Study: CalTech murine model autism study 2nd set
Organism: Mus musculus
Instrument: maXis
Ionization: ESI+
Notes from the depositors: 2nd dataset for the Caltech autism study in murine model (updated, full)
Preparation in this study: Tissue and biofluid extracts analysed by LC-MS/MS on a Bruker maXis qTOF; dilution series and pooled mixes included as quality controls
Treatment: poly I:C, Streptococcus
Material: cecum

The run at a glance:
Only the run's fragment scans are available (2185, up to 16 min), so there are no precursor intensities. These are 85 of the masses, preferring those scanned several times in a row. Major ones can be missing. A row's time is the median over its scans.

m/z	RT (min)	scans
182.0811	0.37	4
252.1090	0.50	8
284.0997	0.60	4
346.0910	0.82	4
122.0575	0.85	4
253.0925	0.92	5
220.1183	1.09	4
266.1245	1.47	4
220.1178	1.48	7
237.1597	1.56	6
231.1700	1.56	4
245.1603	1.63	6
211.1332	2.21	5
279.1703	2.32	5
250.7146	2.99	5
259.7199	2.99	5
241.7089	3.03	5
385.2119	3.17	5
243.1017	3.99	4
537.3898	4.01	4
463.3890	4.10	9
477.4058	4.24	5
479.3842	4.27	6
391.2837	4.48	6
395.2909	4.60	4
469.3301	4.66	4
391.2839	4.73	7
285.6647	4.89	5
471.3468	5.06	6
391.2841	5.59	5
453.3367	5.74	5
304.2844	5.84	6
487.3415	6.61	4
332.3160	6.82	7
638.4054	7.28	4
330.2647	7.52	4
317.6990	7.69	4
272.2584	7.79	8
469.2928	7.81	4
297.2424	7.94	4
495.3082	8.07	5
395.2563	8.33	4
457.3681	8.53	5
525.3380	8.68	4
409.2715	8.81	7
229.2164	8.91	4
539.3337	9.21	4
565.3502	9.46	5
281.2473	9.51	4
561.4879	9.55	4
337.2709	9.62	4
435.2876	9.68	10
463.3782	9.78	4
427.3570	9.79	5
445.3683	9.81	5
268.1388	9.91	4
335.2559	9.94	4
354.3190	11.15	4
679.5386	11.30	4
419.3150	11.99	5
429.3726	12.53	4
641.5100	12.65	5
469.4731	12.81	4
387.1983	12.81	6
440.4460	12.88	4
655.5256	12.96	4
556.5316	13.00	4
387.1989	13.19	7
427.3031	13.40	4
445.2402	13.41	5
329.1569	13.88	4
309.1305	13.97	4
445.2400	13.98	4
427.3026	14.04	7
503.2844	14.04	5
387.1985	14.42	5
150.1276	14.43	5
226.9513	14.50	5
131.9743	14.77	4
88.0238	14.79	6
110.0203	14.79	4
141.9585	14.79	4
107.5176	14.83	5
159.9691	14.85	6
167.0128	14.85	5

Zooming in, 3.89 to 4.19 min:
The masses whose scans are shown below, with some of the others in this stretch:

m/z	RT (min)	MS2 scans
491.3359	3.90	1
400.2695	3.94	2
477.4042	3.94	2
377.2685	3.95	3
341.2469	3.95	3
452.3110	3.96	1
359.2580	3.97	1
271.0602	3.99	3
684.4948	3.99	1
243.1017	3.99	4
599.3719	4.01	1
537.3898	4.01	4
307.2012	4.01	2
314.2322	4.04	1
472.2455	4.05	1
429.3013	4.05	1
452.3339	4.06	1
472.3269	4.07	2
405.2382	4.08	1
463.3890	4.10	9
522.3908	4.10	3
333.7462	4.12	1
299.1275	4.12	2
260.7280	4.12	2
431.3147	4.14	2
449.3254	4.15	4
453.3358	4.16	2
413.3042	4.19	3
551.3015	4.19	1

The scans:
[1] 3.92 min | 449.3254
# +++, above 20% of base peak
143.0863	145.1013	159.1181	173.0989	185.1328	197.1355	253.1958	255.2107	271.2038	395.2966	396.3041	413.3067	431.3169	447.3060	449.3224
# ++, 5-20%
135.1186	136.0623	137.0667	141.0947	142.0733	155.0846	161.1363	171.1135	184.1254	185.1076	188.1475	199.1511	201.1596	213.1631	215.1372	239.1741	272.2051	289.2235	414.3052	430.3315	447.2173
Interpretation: Composition C27H45O5+; not identified further.

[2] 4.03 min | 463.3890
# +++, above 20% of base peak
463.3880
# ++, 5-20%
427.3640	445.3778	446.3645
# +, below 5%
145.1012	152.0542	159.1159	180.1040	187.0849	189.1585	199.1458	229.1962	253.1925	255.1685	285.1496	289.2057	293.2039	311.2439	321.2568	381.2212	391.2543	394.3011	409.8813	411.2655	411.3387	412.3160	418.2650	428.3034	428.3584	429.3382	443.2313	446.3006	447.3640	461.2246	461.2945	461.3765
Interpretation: Best ion formula, uncertain: C28H51N2O3+.

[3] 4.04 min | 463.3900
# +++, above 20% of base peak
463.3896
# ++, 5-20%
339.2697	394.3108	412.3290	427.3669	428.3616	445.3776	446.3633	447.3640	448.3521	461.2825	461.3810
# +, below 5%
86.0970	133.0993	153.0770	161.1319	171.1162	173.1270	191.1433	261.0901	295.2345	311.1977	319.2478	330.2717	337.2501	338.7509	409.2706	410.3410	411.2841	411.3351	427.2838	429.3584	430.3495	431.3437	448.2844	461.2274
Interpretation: Best ion formula, uncertain: C28H51N2O3+.

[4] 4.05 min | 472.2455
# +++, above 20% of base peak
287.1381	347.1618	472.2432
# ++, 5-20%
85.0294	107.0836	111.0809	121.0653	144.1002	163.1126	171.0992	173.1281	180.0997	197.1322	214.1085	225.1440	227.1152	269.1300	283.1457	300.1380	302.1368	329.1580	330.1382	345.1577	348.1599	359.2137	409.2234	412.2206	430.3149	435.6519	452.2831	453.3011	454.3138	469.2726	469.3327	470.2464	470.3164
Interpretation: Fragments with one fitting formula: 85.0294 C4H5O2+.

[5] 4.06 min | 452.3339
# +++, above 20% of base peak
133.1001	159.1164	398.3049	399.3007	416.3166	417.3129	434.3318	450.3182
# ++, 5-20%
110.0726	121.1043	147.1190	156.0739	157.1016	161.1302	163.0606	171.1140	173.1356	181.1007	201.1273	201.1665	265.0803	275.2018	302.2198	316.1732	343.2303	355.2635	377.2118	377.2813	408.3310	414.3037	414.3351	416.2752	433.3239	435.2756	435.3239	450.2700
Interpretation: Neutral losses: 3 H2O to 398.3049. Fragments with one fitting formula: 157.1016 C12H13+.

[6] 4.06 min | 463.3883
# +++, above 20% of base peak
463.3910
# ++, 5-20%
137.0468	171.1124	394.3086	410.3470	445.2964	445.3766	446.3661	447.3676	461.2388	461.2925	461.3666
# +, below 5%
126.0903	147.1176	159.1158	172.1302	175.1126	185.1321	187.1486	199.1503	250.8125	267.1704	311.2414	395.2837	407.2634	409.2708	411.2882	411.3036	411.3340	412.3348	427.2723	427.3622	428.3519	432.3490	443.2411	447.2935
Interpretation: Best ion formula, uncertain: C28H51N2O3+.

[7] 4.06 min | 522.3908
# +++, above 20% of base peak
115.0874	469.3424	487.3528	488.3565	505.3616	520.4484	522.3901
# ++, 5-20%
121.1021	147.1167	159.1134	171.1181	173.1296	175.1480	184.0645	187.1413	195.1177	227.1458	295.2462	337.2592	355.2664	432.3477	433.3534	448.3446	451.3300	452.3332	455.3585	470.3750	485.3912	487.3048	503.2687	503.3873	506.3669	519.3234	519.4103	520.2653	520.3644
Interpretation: Best ion formula, uncertain: C29H52N3O5+. Class: Steroids and steroid derivatives.
Assigned peaks:
522.3901 = C29H52N3O5+ precursor
505.3616 = C29H49N2O5+ (NH3 lost)
487.3528 = C29H47N2O4+ (H2O + NH3 lost)
469.3424 = C29H45N2O3+ (2 H2O + NH3 lost)
448.3446 = C27H46NO4+ (C2H6N2O lost)
432.3477 = C27H46NO3+ (C2H6N2O2 lost)
195.1177 = C15H15+
184.0645 = C11H8N2O+•
175.1480 = C13H19+
173.1296 = C8H17N2O2+
171.1181 = C13H15+
159.1134 = C7H15N2O2+
147.1167 = C11H15+
121.1021 = C9H13+
115.0874 = C5H11N2O+
Candidates, with the chance of each:
C=CC(=O)NCCNC(=O)CCC(C)C1CCC2C3C(O)CC4CC(O)CCC4(C)C3CC(O)C12C as [M+NH4]+: 0.19
CC(CCC(=O)NCCCCNC(N)=O)C1CCC2C3C(O)C(O)C4CC(O)CCC4(C)C3CCC12C as [M+H]+: 0.07
none of these: 0.74

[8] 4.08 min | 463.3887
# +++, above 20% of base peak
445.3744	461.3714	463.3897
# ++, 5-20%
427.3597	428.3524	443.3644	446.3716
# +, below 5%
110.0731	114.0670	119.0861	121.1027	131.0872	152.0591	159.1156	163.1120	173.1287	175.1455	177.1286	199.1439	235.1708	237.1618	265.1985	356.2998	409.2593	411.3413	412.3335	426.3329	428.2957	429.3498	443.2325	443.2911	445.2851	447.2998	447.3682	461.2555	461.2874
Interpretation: Best ion formula, uncertain: C28H51N2O3+.

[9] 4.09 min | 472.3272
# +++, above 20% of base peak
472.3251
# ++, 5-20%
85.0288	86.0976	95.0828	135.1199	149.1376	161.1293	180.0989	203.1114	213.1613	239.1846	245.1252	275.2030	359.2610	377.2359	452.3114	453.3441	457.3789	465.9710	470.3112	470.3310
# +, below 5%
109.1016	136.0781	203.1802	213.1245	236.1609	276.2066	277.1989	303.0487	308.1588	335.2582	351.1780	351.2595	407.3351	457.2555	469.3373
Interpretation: Best ion formula, uncertain: C25H46NO7+.

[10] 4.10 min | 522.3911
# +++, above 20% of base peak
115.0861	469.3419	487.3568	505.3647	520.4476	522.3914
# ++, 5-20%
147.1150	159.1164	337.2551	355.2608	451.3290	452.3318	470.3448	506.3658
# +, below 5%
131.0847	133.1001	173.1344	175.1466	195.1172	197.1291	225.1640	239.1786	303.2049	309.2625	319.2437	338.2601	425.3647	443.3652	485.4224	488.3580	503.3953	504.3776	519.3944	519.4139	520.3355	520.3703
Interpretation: Tentatively CC(CCC(=O)NCCCCNC(N)=O)C1CCC2C3C(O)C(O)C4CC(O)CCC4(C)C3CCC12C or a related isomer (C29H51N3O5, [M+H]+). Class: Steroids and steroid derivatives.
Assigned peaks:
522.3914 = C29H52N3O5+ precursor
505.3647 = C29H49N2O5+ (NH3 lost)
504.3776 = C29H50N3O4+ (H2O lost)
487.3568 = C29H47N2O4+ (H2O + NH3 lost)
469.3419 = C29H45N2O3+ (2 H2O + NH3 lost)
451.3290 = C26H45NO5+•
443.3652 = C28H47N2O2+ (CH5NO3 lost)
425.3647 = C26H49O4+ (C3H3N3O lost)
355.2608 = C19H35N2O4+
239.1786 = C18H23+
225.1640 = C17H21+
197.1291 = C10H17N2O2+
195.1172 = C15H15+
159.1164 = C12H15+
133.1001 = C10H13+
131.0847 = C10H11+
115.0861 = C5H11N2O+
Candidates for C29H51N3O5 [M+H]+, with the chance of each:
CC(CCC(=O)NCCCCNC(N)=O)C1CCC2C3C(O)C(O)C4CC(O)CCC4(C)C3CCC12C: 0.39
none of these: 0.61

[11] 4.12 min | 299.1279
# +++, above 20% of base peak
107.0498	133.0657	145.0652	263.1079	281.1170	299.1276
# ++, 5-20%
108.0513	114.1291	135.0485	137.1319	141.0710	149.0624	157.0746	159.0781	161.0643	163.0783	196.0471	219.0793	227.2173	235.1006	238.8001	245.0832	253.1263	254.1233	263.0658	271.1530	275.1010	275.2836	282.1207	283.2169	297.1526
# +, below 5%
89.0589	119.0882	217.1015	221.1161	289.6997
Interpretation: [M+H]+ of C18H18O4; best candidate, uncertain: Enterolactone, O=C1OCC(Cc2cccc(O)c2)C1Cc1cccc(O)c1. Class: Furanoid lignans.
Assigned peaks:
299.1276 = C18H19O4+ precursor
281.1170 = C18H17O3+ (H2O lost)
263.1079 = C18H15O2+ (2 H2O lost)
245.0832 = C14H13O4+ (C4H6 lost)
219.0793 = C16H11O+
217.1015 = C17H13+
145.0652 = C10H9O+
141.0710 = C11H9+
133.0657 = C9H9O+
107.0498 = C7H7O+
Candidates for C18H18O4 [M+H]+, with the chance of each:
Enterolactone, O=C1OCC(Cc2cccc(O)c2)C1Cc1cccc(O)c1: 0.57
3,4-bis[(4-hydroxyphenyl)methyl]oxolan-2-one, O=C1OCC(Cc2ccc(O)cc2)C1Cc1ccc(O)cc1: 0.05
none of these: 0.38

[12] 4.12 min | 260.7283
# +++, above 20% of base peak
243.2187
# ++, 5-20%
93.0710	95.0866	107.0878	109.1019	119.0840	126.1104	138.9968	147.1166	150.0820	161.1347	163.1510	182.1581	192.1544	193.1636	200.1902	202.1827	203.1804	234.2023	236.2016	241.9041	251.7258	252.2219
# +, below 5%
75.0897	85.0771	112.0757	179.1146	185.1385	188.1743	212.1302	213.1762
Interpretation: No confident match or formula.

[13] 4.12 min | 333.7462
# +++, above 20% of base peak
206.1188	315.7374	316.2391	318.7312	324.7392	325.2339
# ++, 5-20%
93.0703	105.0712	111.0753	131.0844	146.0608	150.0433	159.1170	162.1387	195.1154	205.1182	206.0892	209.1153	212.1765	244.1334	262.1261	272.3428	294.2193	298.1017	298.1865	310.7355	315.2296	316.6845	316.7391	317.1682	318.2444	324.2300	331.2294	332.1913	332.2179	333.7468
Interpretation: Neutral losses: H2O to 315.7374. Fragments with one fitting formula: 105.0712 C8H9+, 93.0703 C7H9+.

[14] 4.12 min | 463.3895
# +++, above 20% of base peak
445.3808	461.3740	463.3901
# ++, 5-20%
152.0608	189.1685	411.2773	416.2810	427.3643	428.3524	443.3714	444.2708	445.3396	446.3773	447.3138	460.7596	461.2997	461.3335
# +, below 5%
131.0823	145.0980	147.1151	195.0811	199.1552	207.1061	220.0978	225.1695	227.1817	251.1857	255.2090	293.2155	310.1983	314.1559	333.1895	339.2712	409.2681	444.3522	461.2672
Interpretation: Best ion formula, uncertain: C28H51N2O3+.

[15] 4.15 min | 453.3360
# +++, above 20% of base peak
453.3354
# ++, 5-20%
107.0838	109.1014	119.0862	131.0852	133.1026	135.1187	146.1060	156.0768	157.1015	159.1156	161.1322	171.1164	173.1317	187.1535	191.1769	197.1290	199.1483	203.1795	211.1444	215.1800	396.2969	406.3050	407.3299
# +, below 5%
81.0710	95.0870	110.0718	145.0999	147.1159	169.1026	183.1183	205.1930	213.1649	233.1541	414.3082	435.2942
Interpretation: Best ion formula, uncertain: C30H45O3+.
Assigned peaks:
453.3354 = C30H45O3+ precursor
407.3299 = C29H43O+ (CH2O2 lost)
233.1541 = C15H21O2+
215.1800 = C16H23+
213.1649 = C16H21+
203.1795 = C15H23+
199.1483 = C15H19+
183.1183 = C14H15+
173.1317 = C13H17+
171.1164 = C13H15+
169.1026 = C13H13+
161.1322 = C12H17+
157.1015 = C12H13+
147.1159 = C11H15+
133.1026 = C10H13+
131.0852 = C10H11+
119.0862 = C9H11+
109.1014 = C8H13+
81.0710 = C6H9+

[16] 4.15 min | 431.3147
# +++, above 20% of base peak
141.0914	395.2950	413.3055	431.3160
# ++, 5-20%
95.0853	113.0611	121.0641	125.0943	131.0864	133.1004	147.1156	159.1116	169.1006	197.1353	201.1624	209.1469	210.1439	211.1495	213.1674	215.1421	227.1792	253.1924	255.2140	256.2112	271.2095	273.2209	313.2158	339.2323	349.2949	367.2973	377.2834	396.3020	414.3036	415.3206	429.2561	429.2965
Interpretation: Composition C27H43O4+; not identified further. Class: Steroids and steroid derivatives.
Assigned peaks:
431.3160 = C27H43O4+ precursor
413.3055 = C27H41O3+ (H2O lost)
396.3020 = C27H40O2+•
395.2950 = C27H39O2+ (2 H2O lost)
377.2834 = C27H37O+ (3 H2O lost)
367.2973 = C26H39O+ (CH2O2 + H2O lost)
313.2158 = C21H29O2+
273.2209 = C19H29O+
227.1792 = C17H23+
215.1421 = C15H19O+
211.1495 = C16H19+
169.1006 = C13H13+
141.0914 = C8H13O2+
133.1004 = C10H13+
131.0864 = C10H11+
121.0641 = C8H9O+
113.0611 = C6H9O2+
95.0853 = C7H11+

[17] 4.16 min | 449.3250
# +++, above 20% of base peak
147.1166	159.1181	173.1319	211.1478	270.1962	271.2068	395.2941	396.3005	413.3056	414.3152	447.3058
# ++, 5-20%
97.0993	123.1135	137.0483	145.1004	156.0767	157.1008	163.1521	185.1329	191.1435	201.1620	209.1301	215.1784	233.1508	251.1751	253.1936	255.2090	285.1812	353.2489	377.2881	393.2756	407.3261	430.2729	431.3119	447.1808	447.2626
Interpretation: Composition C27H45O5+; not identified further. Class: Steroids and steroid derivatives.
Assigned peaks:
414.3152 = C27H42O3+•
413.3056 = C27H41O3+ (2 H2O lost)
396.3005 = C27H40O2+•
395.2941 = C27H39O2+ (3 H2O lost)
353.2489 = C24H33O2+
271.2068 = C19H27O+
270.1962 = C19H26O+•
215.1784 = C16H23+
211.1478 = C16H19+
191.1435 = C13H19O+
185.1329 = C14H17+
173.1319 = C13H17+
159.1181 = C12H15+
157.1008 = C12H13+
147.1166 = C11H15+
145.1004 = C11H13+
Candidates for C27H46O6 [M+H-H2O]+, with the chance of each:
CC(CCCC(C)C1C(O)CC2C3C(O)CC4CC(O)CCC4(C)C3CC(O)C21C)C(=O)O: 0.10
none of these: 0.90

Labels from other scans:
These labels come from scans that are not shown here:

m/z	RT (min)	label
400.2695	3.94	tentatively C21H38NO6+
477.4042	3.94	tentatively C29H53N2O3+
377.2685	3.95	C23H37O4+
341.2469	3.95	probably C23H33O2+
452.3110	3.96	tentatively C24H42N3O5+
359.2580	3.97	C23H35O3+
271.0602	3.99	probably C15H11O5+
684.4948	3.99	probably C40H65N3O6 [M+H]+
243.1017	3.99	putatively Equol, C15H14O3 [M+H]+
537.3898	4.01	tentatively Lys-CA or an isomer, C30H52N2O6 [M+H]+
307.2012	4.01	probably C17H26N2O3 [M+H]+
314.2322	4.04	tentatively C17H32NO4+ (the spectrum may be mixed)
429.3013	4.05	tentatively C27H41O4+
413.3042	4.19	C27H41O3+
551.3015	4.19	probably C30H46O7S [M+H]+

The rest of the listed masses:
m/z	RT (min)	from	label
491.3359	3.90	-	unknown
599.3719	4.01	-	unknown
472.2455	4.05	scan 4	unknown
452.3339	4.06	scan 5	unknown
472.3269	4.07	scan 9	tentatively C25H46NO7+
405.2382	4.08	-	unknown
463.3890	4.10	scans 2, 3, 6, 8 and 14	tentatively C28H51N2O3+
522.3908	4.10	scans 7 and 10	tentatively CC(CCC(=O)NCCCCNC(N)=O)C1CCC2C3C(O)C(O)C4CC(O)CCC4(C)C3CCC12C or an isomer, C29H51N3O5 [M+H]+
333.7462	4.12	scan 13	unknown
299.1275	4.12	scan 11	tentatively Enterolactone, C18H18O4 [M+H]+
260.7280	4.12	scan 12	unknown
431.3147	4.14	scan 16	C27H43O4+
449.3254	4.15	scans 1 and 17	probably C27H45O5+
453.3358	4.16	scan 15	tentatively C30H45O3+